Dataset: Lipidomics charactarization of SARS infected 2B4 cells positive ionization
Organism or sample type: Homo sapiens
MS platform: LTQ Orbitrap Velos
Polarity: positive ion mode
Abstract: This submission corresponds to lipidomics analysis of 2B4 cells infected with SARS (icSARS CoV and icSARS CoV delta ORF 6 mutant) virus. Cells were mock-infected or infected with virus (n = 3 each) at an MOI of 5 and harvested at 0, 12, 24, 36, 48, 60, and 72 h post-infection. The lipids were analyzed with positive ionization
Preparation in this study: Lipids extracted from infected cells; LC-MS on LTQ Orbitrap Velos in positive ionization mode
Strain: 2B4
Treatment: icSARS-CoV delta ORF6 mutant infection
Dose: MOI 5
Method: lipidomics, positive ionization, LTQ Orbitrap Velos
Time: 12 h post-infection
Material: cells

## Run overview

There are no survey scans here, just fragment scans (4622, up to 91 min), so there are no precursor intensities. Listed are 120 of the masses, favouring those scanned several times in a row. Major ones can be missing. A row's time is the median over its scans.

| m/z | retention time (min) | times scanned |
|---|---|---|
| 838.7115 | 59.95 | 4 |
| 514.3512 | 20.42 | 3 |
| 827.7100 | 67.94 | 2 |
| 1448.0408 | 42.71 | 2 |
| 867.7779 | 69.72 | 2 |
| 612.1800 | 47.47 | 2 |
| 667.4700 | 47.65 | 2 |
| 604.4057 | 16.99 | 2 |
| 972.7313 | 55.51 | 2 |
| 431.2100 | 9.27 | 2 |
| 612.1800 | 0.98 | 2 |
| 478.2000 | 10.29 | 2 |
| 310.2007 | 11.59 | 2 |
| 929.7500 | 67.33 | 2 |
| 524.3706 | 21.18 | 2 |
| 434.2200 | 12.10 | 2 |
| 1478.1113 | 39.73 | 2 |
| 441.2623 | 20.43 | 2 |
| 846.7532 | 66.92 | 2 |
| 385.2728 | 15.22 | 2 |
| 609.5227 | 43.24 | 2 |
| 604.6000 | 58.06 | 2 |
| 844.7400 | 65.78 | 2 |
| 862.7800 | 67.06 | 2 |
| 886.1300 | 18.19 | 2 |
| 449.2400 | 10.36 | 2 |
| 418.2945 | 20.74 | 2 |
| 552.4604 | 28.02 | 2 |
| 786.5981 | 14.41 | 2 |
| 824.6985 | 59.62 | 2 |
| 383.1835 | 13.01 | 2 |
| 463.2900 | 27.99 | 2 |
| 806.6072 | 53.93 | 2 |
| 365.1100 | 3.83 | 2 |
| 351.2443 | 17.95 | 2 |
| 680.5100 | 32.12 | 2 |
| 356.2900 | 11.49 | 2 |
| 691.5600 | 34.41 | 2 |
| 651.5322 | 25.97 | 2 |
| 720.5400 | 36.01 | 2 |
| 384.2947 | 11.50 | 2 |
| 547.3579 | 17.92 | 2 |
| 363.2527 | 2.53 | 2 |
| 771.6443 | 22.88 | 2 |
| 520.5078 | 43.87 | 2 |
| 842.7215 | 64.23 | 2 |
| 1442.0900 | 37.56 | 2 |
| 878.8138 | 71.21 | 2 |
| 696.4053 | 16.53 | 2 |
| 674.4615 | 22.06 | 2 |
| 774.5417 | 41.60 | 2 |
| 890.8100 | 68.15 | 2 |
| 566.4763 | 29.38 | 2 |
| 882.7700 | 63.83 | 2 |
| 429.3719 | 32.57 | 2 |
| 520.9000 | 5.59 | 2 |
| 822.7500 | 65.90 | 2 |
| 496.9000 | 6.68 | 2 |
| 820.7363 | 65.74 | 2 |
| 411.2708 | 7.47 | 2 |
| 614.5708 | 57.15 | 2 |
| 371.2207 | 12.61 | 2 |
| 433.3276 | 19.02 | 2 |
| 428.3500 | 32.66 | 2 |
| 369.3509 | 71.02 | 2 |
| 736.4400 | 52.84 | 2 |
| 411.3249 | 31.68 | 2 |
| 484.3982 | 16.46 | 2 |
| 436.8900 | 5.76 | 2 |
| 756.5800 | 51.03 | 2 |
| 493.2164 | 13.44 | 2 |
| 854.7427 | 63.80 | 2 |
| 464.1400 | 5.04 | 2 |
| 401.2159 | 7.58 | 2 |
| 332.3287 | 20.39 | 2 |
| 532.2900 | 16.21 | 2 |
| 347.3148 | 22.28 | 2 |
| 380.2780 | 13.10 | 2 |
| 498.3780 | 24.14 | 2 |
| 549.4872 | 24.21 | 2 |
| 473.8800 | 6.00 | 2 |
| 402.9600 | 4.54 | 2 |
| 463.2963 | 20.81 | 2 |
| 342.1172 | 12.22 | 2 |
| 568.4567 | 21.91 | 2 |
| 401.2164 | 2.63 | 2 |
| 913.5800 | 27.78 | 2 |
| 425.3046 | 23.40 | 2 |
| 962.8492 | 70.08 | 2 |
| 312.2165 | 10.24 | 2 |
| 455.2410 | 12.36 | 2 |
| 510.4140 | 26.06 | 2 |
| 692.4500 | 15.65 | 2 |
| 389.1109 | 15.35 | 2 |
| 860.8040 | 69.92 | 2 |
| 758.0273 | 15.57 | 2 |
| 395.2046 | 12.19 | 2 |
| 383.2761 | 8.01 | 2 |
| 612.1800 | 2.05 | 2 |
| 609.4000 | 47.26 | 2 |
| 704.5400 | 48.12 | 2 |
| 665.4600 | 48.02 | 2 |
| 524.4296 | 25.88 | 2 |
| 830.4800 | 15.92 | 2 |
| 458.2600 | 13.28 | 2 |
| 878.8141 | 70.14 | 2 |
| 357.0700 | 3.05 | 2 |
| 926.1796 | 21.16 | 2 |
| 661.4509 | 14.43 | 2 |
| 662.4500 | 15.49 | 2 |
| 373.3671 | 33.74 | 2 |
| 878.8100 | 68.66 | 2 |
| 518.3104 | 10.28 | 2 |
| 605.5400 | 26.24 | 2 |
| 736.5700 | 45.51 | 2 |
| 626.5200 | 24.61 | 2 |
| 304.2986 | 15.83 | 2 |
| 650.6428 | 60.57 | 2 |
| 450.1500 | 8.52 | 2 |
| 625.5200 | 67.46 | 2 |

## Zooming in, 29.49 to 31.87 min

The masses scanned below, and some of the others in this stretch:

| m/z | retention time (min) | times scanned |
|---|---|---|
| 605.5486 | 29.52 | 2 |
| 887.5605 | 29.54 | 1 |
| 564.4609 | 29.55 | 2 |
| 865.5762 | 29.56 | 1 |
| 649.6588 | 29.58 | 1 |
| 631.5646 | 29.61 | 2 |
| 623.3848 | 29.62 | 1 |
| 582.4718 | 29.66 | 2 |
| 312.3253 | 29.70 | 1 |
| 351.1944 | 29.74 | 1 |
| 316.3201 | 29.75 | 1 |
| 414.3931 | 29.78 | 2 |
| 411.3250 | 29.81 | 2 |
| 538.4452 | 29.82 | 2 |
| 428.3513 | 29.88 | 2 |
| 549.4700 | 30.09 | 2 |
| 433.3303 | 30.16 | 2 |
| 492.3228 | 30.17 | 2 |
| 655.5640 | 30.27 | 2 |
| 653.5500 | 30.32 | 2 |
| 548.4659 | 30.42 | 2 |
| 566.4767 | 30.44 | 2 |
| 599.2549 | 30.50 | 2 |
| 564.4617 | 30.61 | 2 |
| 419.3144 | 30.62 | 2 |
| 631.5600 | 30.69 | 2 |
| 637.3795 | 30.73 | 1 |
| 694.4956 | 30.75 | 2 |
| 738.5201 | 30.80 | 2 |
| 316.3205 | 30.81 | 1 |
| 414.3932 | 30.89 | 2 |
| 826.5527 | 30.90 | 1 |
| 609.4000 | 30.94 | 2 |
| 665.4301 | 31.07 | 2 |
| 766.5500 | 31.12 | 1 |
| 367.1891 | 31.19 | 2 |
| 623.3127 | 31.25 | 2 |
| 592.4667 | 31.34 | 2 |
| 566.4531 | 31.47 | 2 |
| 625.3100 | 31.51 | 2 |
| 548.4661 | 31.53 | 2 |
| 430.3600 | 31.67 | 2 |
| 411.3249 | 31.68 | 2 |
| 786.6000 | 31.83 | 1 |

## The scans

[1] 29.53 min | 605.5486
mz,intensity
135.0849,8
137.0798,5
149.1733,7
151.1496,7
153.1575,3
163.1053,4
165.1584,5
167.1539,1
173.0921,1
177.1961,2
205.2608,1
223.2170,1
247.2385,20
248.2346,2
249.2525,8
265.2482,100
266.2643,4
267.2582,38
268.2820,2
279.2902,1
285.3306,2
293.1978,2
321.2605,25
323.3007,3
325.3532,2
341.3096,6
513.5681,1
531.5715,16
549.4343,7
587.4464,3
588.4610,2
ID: Ion formula probably C39H73O4+. Some main peaks are unassigned, so the spectrum may be mixed.

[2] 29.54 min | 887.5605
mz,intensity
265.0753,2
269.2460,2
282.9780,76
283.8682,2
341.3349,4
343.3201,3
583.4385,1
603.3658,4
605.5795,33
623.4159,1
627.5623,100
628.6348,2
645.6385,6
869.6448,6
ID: Tentatively the lipid PI 38:4 (C47H83O13P, [M+H]+). A better scan would help confirm this. Confidence 0.69.

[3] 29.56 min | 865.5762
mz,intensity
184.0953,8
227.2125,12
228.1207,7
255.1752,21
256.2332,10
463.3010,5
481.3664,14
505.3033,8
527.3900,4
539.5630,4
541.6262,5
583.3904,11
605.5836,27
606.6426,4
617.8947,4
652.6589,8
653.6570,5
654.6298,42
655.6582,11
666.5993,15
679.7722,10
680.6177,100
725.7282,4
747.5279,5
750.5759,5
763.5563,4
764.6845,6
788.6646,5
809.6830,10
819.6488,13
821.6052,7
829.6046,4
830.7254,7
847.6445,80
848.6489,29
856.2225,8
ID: Ion formula probably C45H86O13P+. Another ion of the same compound would help confirm this.

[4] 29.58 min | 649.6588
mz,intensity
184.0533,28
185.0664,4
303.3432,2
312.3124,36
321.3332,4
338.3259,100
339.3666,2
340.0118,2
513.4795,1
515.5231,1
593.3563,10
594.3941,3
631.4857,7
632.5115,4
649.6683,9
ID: Ion formula probably C42H85N2O2+. A better scan would help confirm this.

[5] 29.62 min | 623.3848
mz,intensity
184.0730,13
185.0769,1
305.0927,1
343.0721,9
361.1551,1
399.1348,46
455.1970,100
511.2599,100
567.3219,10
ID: Formula candidates: C38H56O5P+ 0.39.

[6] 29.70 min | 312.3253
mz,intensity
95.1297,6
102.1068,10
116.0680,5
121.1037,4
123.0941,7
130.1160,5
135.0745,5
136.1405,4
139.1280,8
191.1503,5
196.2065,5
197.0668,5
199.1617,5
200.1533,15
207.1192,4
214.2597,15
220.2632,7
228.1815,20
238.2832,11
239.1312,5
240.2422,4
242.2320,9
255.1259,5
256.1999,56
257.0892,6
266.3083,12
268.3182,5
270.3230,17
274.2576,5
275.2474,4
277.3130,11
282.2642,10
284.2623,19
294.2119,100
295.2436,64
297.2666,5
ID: Ion formula probably C20H42NO+. A better scan would help confirm this.

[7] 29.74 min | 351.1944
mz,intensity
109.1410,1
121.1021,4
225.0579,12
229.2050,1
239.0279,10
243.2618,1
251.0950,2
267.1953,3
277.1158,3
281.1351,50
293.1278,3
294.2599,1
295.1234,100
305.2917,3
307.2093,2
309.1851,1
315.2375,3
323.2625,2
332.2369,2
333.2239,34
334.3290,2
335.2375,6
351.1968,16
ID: Ion formula C23H27O3+; adduct and structure open. A better scan would help confirm this. Some main peaks are unassigned, so the spectrum may be mixed.

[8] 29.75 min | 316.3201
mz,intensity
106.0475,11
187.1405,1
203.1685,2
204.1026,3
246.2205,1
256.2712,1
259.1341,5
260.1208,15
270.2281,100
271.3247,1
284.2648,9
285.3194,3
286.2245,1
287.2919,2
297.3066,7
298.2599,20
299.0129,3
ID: Ion formula probably C19H42NO2+. A better scan would help confirm this. Some main peaks are unassigned, so the spectrum may be mixed.

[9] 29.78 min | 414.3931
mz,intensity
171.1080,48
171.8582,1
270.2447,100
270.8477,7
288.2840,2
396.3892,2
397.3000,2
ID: Ion formula C25H52NO3+; adduct and structure open. A better scan would help confirm this.

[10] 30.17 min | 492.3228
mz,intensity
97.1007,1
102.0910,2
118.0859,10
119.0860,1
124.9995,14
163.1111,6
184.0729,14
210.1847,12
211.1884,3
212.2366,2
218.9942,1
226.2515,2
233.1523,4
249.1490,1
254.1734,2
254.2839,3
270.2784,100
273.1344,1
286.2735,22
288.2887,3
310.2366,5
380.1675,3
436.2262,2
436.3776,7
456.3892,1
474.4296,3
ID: Formula candidates: C28H47NO4P+ 0.56. If right, neutral C28H46NO4P, [M+H]+. Assuming C28H47NO4P+: fragment formulas: 270.2784 C17H36NO+, 210.1847 C13H24NO+, 184.0729 C5H15NO4P+, 163.1111 C11H15O+, 124.9995 C2H6O4P+.

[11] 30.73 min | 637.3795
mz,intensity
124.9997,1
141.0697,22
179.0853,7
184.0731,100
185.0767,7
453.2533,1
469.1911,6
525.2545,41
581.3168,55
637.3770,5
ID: Formula candidates: C32H53N4O9+ 0.09. Losses from the precursor: C4H8 to 581.3168. Low-mass fragments fit 141.0697 C11H9+.

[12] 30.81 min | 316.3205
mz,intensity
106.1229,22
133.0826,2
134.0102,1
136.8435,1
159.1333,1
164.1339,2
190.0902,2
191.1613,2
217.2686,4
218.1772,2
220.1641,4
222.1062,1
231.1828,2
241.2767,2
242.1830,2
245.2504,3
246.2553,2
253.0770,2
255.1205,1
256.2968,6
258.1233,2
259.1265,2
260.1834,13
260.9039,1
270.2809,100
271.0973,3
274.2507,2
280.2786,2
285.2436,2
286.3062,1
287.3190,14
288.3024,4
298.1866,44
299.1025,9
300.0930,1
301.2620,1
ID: Ion formula probably C19H42NO2+.

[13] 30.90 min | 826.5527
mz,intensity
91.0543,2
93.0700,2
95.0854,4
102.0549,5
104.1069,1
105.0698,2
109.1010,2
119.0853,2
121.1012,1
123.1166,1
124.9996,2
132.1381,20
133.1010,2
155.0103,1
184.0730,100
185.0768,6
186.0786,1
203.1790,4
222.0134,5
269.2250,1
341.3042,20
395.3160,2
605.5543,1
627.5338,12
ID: Low-mass fragments fit 132.1381 C7H18NO+, 102.0549 C4H8NO2+.

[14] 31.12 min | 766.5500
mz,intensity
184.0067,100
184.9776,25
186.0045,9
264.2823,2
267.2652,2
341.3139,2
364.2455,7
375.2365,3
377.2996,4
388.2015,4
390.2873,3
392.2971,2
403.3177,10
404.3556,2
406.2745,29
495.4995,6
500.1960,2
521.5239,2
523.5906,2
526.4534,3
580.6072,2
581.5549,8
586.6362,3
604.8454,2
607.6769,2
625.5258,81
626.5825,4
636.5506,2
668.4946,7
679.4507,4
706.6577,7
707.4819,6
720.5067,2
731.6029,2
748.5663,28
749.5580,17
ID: Tentatively the lipid PS 34:0 (C40H78NO10P, [M+H]+). The selected precursor is its M+2 isotope peak. Confidence 0.55.

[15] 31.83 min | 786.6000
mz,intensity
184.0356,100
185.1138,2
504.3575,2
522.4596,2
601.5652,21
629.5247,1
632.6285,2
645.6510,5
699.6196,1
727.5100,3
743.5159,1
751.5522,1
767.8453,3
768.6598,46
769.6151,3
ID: Ion formula probably C44H85NO8P+. Confidence 0.67.
Assigned peaks:
  601.5652 = C37H78O3P+
  184.0356 = C8H8O5+•

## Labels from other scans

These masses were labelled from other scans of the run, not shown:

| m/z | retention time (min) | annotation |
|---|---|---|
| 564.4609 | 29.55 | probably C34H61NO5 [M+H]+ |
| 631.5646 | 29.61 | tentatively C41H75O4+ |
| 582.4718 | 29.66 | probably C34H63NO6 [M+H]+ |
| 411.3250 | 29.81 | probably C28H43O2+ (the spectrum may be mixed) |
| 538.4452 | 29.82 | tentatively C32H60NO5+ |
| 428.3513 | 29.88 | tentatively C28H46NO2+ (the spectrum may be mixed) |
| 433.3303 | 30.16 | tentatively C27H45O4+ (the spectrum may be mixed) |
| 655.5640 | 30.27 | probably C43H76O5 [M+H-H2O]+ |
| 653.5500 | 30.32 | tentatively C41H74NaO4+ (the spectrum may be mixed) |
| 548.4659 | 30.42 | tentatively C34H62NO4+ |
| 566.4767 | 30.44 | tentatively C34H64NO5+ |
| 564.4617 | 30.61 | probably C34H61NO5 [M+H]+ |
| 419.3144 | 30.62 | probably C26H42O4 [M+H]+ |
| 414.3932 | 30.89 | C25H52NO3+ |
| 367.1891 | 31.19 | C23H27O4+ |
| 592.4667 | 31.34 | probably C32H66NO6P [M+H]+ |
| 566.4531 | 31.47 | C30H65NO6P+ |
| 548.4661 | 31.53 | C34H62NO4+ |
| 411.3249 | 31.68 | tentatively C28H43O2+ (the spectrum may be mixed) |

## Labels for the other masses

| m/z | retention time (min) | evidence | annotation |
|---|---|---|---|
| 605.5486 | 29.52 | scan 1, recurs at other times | tentatively C39H73O4+ (the spectrum may be mixed) (perhaps background, or a peak's tail) |
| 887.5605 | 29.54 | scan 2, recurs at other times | tentatively PI 38:4, C47H83O13P [M+H]+ (perhaps background, or a peak's tail) |
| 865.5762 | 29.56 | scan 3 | tentatively C45H86O13P+ |
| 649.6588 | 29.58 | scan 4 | tentatively C42H85N2O2+ |
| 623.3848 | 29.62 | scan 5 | unknown |
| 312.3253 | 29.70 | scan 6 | tentatively C20H42NO+ |
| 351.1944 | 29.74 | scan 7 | probably C23H27O3+ (the spectrum may be mixed) |
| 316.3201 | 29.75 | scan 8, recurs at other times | tentatively C19H42NO2+ (the spectrum may be mixed) (perhaps background, or a peak's tail) |
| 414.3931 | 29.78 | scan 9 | probably C25H52NO3+ |
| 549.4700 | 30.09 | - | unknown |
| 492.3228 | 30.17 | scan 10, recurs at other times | unknown (perhaps background, or a peak's tail) |
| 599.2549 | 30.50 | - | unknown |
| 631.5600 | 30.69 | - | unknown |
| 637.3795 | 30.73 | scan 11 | unknown |
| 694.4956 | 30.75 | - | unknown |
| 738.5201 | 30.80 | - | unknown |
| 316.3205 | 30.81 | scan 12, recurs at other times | tentatively C19H42NO2+ (perhaps background, or a peak's tail) |
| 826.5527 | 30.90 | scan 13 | unknown |
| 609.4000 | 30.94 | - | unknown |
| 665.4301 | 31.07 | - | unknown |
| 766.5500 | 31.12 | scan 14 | perhaps an isotope peak of C40H79NO10P+ |
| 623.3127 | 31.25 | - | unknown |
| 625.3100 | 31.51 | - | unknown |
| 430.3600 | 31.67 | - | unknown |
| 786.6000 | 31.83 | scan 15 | tentatively C44H85NO8P+ |